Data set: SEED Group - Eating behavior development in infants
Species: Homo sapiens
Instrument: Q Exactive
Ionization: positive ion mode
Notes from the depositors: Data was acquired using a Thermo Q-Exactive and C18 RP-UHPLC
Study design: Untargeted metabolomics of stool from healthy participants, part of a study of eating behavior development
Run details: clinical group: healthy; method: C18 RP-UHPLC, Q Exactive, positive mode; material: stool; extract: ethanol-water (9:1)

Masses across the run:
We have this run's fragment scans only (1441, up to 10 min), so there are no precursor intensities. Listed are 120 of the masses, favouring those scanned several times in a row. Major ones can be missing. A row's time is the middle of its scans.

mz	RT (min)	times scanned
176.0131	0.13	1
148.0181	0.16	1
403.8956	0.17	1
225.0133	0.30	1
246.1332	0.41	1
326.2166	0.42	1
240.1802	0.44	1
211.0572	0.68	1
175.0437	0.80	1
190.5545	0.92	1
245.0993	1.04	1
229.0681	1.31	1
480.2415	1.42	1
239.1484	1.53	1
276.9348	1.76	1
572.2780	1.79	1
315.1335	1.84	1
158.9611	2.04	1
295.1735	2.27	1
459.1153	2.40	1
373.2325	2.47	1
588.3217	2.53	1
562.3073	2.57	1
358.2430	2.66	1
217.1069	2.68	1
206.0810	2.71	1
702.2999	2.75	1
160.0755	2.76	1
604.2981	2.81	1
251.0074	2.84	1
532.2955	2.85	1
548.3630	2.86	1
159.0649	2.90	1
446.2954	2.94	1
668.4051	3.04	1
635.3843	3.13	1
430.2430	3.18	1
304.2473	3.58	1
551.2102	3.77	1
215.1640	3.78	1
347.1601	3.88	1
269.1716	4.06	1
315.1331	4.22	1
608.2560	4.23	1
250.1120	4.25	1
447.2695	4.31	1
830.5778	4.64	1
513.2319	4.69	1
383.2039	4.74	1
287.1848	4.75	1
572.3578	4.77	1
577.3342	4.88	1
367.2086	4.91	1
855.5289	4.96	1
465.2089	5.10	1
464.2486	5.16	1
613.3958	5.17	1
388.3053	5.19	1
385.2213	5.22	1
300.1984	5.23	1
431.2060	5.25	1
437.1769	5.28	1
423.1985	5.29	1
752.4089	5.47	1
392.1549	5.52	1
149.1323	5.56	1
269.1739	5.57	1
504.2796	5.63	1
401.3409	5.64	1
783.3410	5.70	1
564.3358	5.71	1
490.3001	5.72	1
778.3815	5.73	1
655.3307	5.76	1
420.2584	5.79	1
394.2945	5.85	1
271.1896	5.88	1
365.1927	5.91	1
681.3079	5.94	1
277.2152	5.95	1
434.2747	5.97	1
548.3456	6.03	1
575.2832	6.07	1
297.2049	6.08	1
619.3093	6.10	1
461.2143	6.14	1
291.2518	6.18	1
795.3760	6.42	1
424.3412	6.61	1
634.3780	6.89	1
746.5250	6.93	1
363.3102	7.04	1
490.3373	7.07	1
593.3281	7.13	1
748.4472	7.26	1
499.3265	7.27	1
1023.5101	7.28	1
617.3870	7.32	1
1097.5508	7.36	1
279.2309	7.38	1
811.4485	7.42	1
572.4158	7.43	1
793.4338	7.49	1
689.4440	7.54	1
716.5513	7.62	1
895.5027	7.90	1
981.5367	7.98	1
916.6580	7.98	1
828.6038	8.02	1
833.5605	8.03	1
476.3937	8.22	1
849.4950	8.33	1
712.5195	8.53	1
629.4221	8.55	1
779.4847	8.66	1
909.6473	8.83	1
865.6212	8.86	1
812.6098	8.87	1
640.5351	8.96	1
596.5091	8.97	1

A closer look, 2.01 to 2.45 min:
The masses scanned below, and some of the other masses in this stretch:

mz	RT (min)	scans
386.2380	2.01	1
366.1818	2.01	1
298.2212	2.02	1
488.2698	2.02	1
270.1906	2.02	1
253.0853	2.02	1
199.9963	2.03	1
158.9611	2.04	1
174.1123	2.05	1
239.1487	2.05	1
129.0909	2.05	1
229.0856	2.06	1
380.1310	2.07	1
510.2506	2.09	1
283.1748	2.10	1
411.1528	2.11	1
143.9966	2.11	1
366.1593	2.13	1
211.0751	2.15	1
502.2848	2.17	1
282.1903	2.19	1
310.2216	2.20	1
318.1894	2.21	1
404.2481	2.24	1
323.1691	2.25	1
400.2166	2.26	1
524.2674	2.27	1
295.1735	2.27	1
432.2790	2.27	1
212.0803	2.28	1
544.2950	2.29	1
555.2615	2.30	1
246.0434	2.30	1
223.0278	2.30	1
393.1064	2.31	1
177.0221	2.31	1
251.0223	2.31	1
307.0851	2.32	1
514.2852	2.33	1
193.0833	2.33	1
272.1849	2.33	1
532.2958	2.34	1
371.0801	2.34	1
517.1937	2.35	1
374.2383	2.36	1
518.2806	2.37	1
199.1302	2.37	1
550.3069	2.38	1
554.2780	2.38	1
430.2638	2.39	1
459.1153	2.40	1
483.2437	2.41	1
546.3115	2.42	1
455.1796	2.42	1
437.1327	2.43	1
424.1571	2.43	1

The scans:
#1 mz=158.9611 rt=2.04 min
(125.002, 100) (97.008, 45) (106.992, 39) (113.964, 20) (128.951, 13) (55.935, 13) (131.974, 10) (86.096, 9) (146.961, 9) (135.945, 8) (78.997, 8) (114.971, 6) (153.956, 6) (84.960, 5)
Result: Probably not a sample metabolite as such: iron adduct ion, FeC3H5NO3+.

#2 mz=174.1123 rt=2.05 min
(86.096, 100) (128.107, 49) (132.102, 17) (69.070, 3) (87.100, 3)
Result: [M+H]+ of C8H15NO3; a weak lead is N-acetyl-l-leucine, CC(=O)NC(CC(C)C)C(=O)O or something close to it.
Peak formulas, by exact mass: 132.102 C6H14NO2+; 128.107 C7H14NO+; 86.096 C5H12N+

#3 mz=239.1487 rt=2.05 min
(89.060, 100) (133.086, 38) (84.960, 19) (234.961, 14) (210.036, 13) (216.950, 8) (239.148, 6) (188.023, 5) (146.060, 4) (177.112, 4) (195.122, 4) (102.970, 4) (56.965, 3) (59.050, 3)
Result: [M+H]+ of C10H22O6, probably pentaethylene glycol, OCCOCCOCCOCCOCCO. Likely class: Organooxygen compounds.
Chance of each structure for C10H22O6 [M+H]+: pentaethylene glycol, OCCOCCOCCOCCOCCO: 85%; something else: 15%
Peak formulas, by exact mass: 239.148 C10H23O6+ precursor; 89.060 C4H9O2+ from *CCOCCO

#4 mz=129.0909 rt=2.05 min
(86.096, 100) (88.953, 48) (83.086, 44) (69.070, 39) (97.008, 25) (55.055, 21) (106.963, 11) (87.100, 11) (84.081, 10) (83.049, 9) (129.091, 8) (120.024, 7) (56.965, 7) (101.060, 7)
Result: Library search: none. No formula scored well. Losses from the precursor: CH2O2 to 83.086, C2H4O2 to 69.070. Small ions: 101.060 C5H9O2+, 84.081 C5H10N+, 83.086 C6H11+, 83.049 C5H7O+, 69.070 C5H9+, 55.055 C4H7+.

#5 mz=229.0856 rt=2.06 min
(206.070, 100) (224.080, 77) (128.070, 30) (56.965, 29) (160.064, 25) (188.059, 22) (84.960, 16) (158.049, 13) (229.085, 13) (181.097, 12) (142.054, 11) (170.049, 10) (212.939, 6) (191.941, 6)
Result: Probably not a sample metabolite as such: calcium adduct ion, CaC8H17N2O3+.

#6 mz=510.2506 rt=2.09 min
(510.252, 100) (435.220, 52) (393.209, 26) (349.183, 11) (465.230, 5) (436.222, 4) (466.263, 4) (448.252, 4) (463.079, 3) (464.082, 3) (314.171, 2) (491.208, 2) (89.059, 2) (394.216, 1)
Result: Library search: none. Ranked ion formulas (unconfirmed): C26H40NO7S+ 0.27. Losses from the precursor: C2H5NO2 to 435.220.

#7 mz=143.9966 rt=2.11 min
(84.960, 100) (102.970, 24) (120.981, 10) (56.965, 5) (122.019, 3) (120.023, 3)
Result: Reads as inorganic or metal-containing ion.

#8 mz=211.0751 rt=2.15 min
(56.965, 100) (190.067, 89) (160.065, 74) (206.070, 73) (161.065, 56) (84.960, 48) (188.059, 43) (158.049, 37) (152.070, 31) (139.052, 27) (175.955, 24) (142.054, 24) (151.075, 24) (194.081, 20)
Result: Probably not a sample metabolite as such: calcium adduct ion, CaC8H15N2O2+.

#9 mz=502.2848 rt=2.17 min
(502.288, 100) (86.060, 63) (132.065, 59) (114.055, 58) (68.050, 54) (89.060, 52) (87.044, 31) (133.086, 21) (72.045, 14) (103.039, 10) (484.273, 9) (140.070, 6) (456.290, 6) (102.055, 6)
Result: Ion formula probably C21H44NO12+.
Peak formulas, by exact mass: 502.288 C21H44NO12+ precursor; 484.273 C21H42NO11+; 140.070 C7H10NO2+; 132.065 C5H10NO3+; 114.055 C5H8NO2+; 103.039 C4H7O3+; 102.055 C4H8NO2+; 89.060 C4H9O2+; 87.044 C4H7O2+; 86.060 C4H8NO+; 72.045 C3H6NO+; 68.050 C4H6N+

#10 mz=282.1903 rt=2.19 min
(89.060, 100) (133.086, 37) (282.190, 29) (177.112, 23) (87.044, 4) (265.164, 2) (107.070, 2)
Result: [M+NH4]+ of C12H24O6, probably 18-Crown-6, C1COCCOCCOCCOCCOCCO1.
Chance of each structure for C12H24O6 [M+NH4]+: 18-Crown-6, C1COCCOCCOCCOCCOCCO1: 79%; something else: 21%
Peak formulas, by exact mass: 282.190 C12H28NO6+ precursor; 177.112 C8H17O4+; 89.060 C4H9O2+

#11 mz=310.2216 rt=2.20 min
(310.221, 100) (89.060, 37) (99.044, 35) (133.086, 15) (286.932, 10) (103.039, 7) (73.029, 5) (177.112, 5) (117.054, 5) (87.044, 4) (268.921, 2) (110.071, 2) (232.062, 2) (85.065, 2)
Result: Ion formula probably C14H32NO6+. A better scan would help confirm this.
Peak formulas, by exact mass: 310.221 C14H32NO6+ precursor; 177.112 C8H17O4+; 117.054 C5H9O3+; 103.039 C4H7O3+; 99.044 C5H7O2+; 89.060 C4H9O2+; 87.044 C4H7O2+; 85.065 C5H9O+; 73.029 C3H5O2+

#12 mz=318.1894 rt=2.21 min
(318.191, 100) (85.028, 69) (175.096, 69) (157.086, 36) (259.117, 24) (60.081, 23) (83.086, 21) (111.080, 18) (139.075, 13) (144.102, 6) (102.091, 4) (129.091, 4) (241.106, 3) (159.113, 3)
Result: A weak lead: CAR 8:1;O2, C15H27NO6, [M+H]+.
Peak formulas, by exact mass: 318.191 C15H28NO6+ precursor; 259.117 C12H19O6+; 241.106 C12H17O5+; 175.096 C8H15O4+; 157.086 C8H13O3+; 144.102 C7H14NO2+; 139.075 C8H11O2+; 129.091 C7H13O2+; 111.080 C7H11O+; 102.091 C5H12NO+; 85.028 C4H5O2+; 83.086 C6H11+; 60.081 C3H10N+

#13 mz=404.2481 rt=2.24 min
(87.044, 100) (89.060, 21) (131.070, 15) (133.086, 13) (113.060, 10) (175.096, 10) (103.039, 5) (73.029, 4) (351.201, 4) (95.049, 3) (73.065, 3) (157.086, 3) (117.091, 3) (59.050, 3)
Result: Ion formula probably C16H38NO10+. Another ion of the same compound would help confirm this.
Peak formulas, by exact mass: 175.096 C8H15O4+; 131.070 C6H11O3+; 113.060 C6H9O2+; 103.039 C4H7O3+; 89.060 C4H9O2+; 87.044 C4H7O2+; 73.029 C3H5O2+

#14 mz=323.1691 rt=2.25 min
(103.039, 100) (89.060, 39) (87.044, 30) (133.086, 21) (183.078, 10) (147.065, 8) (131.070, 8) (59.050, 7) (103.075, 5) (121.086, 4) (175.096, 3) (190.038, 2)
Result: Ion formula C14H27O8+; adduct and structure open.
Chance of each structure for C14H26O8 [M+H]+: 1,4,7,10,13,16,19-heptaoxacyclohenicosan-2-one, O=C1COCCOCCOCCOCCOCCOCCO1: 43%; something else: 57%
Peak formulas, by exact mass: 147.065 C6H11O4+; 131.070 C6H11O3+; 121.086 C5H13O3+; 103.075 C5H11O2+; 103.039 C4H7O3+; 89.060 C4H9O2+; 87.044 C4H7O2+; 59.050 C3H7O+

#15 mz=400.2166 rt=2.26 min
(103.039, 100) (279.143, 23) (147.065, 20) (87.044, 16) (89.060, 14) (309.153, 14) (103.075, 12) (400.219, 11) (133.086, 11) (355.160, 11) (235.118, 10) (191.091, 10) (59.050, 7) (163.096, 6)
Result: Ion formula probably C16H34NO10+.
Peak formulas, by exact mass: 400.219 C16H34NO10+ precursor; 355.160 C14H27O10+; 309.153 C13H25O8+; 279.143 C12H23O7+; 235.118 C10H19O6+; 191.091 C8H15O5+; 163.096 C7H15O4+; 147.065 C6H11O4+; 103.075 C5H11O2+; 103.039 C4H7O3+; 89.060 C4H9O2+; 87.044 C4H7O2+; 59.050 C3H7O+

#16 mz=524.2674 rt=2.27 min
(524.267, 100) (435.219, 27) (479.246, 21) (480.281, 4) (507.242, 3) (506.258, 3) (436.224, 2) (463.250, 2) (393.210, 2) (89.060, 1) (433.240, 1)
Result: Ion formula probably C21H43NNaO12+. Another ion of the same compound would help confirm this.
Peak formulas, by exact mass: 524.267 C21H43NNaO12+ precursor; 507.242 C21H40NaO12+; 506.258 C21H41NNaO11+; 479.246 C20H40NaO11+; 463.250 C20H40NaO10+; 435.219 C18H36NaO10+; 393.210 C16H34NaO9+

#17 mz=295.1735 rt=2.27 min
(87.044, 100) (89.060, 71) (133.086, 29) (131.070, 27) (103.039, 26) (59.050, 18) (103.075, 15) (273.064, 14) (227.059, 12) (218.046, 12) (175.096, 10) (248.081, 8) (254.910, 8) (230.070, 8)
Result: Ion formula probably C13H27O7+.
Chance of each structure for C13H26O7 [M+H]+: COCCOCCOCCOCCOCCC(=O)OC: 18%; something else: 82%
Peak formulas, by exact mass: 175.096 C8H15O4+; 131.070 C6H11O3+; 103.075 C5H11O2+; 103.039 C4H7O3+; 89.060 C4H9O2+; 87.044 C4H7O2+; 59.050 C3H7O+

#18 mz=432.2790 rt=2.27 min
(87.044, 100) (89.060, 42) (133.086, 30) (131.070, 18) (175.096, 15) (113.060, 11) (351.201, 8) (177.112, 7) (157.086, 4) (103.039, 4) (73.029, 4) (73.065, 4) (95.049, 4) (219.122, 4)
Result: [M+NH4]+ of C18H38O10, probably Nonaethylene glycol, OCCOCCOCCOCCOCCOCCOCCOCCOCCO.
Chance of each structure for C18H38O10 [M+NH4]+: Nonaethylene glycol, OCCOCCOCCOCCOCCOCCOCCOCCOCCO: 78%; something else: 22%
Peak formulas, by exact mass: 351.201 C16H31O8+; 177.112 C8H17O4+ from *CCOCCOCCOCCO; 175.096 C8H15O4+; 157.086 C8H13O3+; 131.070 C6H11O3+; 113.060 C6H9O2+; 103.039 C4H7O3+; 89.060 C4H9O2+ from *CCOCCO; 87.044 C4H7O2+; 73.029 C3H5O2+

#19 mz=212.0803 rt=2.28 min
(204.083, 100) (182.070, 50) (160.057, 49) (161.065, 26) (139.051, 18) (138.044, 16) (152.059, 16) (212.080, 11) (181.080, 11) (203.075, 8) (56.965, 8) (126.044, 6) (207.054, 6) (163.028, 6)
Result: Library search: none. No formula scored well. Losses from the precursor: CH2O to 182.070, C2H4O2 to 152.059.

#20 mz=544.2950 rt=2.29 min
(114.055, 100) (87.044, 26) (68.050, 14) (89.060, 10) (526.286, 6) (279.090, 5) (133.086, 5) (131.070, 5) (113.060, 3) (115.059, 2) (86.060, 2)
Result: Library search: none. Ranked ion formulas (unconfirmed): C27H48NO6P2+ 0.51; C23H46NO13+ 0.49. If right, neutral C27H47NO6P2, [M+H]+. Assuming C27H48NO6P2+: fragment formulas: 526.286 C27H46NO5P2+, 279.090 C11H21O4P2+, 131.070 C6H11O3+, 114.055 C5H8NO2+, 87.044 C4H7O2+, 68.050 C4H6N+.

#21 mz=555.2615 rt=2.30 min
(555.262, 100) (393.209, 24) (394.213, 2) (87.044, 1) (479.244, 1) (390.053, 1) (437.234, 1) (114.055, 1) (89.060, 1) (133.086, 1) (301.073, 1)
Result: Ion C22H44NaO14+, likely [M+Na]+ of C22H44O14; structure open.
Chance of each structure for C22H44O14 [M+Na]+: OCCOCCOCCOCCOCCOCCOCCOCCOC1OC(CO)C(O)C(O)C1O (in silico): 18%; something else: 82%
Peak formulas, by exact mass: 555.262 C22H44NaO14+ precursor; 479.244 C20H40NaO11+; 393.209 C16H34NaO9+; 87.044 C4H7O2+

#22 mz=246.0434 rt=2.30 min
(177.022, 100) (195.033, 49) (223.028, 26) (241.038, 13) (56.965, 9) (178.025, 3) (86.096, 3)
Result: Probably not a sample metabolite as such: calcium adduct ion, CaC11H12NO3+.

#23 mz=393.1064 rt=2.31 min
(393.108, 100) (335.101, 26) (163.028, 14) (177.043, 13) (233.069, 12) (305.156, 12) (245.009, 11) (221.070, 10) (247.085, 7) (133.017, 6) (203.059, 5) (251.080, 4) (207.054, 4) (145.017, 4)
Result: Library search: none. Ranked ion formulas (unconfirmed): C13H21N4O8S+ 0.11.

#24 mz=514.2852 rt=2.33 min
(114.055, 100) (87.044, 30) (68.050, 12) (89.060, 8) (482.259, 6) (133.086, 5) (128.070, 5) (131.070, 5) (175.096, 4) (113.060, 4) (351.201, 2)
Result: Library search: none. Ranked ion formulas (unconfirmed): C22H44NO12+ 0.82. Assuming C22H44NO12+: fragment formulas: 482.259 C21H40NO11+, 175.096 C8H15O4+, 131.070 C6H11O3+, 89.060 C4H9O2+, 87.044 C4H7O2+.

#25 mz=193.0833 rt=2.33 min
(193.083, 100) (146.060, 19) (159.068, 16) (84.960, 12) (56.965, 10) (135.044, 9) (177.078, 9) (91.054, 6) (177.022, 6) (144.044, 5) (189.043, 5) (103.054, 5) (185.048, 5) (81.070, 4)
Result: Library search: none. No formula scored well. Small ions: 81.070 C6H9+.

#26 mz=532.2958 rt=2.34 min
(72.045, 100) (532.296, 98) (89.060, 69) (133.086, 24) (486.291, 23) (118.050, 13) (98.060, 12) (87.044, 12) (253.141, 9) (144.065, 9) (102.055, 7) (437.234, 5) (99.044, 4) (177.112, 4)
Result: Ion formula C22H46NO13+; adduct and structure open. Another ion of the same compound would help confirm this.
Peak formulas, by exact mass: 532.296 C22H46NO13+ precursor; 486.291 C21H44NO11+; 177.112 C8H17O4+; 144.065 C6H10NO3+; 118.050 C4H8NO3+; 102.055 C4H8NO2+; 99.044 C5H7O2+; 98.060 C5H8NO+; 89.060 C4H9O2+; 87.044 C4H7O2+; 72.045 C3H6NO+

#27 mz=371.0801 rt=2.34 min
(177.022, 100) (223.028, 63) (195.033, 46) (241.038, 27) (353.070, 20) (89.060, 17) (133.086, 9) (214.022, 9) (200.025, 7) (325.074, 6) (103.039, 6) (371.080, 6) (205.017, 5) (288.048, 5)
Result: Reads as metal adduct ion. A better scan would help confirm this.

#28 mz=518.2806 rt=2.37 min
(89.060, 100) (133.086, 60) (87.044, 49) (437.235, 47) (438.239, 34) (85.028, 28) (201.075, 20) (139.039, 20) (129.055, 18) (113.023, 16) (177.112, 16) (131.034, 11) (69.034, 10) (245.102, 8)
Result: Ion C21H44NO13+, likely [M+NH4]+ of C21H40O13; structure open.
Peak formulas, by exact mass: 245.102 C11H17O6+; 201.075 C9H13O5+; 177.112 C8H17O4+; 139.039 C7H7O3+; 131.034 C5H7O4+; 129.055 C6H9O3+; 113.023 C5H5O3+; 89.060 C4H9O2+; 87.044 C4H7O2+; 85.028 C4H5O2+; 69.034 C4H5O+

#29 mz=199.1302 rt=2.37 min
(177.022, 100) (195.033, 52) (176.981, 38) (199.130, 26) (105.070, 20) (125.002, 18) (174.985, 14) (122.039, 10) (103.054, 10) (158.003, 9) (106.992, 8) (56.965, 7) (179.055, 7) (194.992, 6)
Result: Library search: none. No formula scored well.

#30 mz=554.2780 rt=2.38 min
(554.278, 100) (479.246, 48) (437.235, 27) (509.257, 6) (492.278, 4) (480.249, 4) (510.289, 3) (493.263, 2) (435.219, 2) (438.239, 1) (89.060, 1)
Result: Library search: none. Ranked ion formulas (unconfirmed): C28H46NO6P2+ 0.22. Losses from the precursor: CH3NO to 509.257, C2H5NO2 to 479.246.

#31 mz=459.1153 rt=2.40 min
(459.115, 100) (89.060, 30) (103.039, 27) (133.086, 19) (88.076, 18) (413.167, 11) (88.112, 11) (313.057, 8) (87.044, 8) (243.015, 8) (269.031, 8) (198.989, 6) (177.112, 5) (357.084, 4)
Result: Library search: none. No formula scored well. Losses from the precursor: C6H10O4 to 313.057. Small ions: 103.039 C4H7O3+, 89.060 C4H9O2+, 88.112 C5H14N+, 88.076 C4H10NO+, 87.044 C4H7O2+. Possible markers: 89.060 (polyethylene glycol unit).

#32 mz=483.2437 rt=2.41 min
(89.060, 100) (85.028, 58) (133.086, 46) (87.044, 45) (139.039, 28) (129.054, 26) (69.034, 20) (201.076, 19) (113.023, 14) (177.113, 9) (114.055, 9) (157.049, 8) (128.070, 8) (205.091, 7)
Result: Appears at about the same time as scan 28, and together they fit one molecule, C21H40O13, as [M+NH4]+ there and [M+H-H2O]+ here. From this scan alone: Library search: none. Ranked ion formulas (unconfirmed): C22H35N4O8+ 0.12. Small ions: 139.039 C7H7O3+, 129.054 C6H9O3+, 114.055 C5H8NO2+, 113.023 C5H5O3+, 89.060 C4H9O2+, 87.044 C4H7O2+, 85.028 C4H5O2+, 69.034 C4H5O+. Possible markers: 89.060 (polyethylene glycol unit).

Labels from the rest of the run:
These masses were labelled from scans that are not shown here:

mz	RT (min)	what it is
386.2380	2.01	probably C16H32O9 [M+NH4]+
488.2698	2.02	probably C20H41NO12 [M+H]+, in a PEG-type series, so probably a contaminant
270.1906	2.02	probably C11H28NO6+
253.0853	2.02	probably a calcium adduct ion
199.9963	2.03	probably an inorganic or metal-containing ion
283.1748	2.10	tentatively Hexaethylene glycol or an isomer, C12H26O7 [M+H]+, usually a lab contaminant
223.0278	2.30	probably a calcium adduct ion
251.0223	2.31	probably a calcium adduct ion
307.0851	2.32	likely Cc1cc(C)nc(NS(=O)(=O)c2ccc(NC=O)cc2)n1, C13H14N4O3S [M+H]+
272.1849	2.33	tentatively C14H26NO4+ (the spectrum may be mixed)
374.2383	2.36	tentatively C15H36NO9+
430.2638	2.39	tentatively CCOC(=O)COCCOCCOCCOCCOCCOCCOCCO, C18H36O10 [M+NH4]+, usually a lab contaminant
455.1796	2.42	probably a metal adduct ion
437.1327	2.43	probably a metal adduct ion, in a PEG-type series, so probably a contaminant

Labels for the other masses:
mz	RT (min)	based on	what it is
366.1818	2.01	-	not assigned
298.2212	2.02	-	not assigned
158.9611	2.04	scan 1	probably an iron adduct ion
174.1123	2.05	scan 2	tentatively N-acetyl-l-leucine or an isomer, C8H15NO3 [M+H]+
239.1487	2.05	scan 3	likely pentaethylene glycol, C10H22O6 [M+H]+, usually a lab contaminant
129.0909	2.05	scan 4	not assigned
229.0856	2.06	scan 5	probably a calcium adduct ion
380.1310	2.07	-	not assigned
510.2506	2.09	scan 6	not assigned
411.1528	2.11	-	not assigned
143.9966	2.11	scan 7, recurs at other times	probably an inorganic or metal-containing ion (perhaps background, or a peak's tail)
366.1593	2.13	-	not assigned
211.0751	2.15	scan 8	probably a calcium adduct ion
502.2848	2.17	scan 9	tentatively C21H44NO12+
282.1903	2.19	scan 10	likely 18-Crown-6, C12H24O6 [M+NH4]+, usually a lab contaminant
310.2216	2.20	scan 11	tentatively C14H32NO6+
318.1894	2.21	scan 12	tentatively CAR 8:1;O2, C15H27NO6 [M+H]+
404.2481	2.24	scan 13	tentatively C16H38NO10+, in a PEG-type series, so probably a contaminant
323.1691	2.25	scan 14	C14H27O8+
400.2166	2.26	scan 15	tentatively C16H34NO10+
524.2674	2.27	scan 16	tentatively C21H43NNaO12+
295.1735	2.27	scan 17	tentatively C13H27O7+
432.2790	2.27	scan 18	likely Nonaethylene glycol, C18H38O10 [M+NH4]+, usually a lab contaminant
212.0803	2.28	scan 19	not assigned
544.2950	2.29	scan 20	not assigned
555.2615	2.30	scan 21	probably C22H44O14 [M+Na]+
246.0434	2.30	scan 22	probably a calcium adduct ion
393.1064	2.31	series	probably a PEG-type polymer or detergent, one of a series 44.026 Da apart in neutral mass
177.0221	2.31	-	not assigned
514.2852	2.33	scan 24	not assigned
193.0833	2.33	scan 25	not assigned
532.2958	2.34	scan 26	probably C22H46NO13+, in a PEG-type series, so probably a contaminant
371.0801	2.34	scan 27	probably a metal adduct ion
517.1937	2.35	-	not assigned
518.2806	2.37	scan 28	probably C21H40O13 [M+NH4]+
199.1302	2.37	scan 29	not assigned
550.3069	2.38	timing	probably [M+NH4]+ of the molecule that gives 555.2615 (C22H44O14)
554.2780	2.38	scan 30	not assigned
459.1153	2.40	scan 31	not assigned
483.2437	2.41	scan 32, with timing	probably [M+H-H2O]+ of the molecule that gives 518.2806 (C21H40O13)
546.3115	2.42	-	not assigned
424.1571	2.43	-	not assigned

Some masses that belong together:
- At 2.30 min, 2 masses probably come from one molecule, C22H44O14: 555.2615 [M+Na]+ and 550.3069 [M+NH4]+.
- At 2.37 min, 2 masses probably come from one molecule, C21H40O13: 518.2806 [M+NH4]+ and 483.2437 [M+H-H2O]+.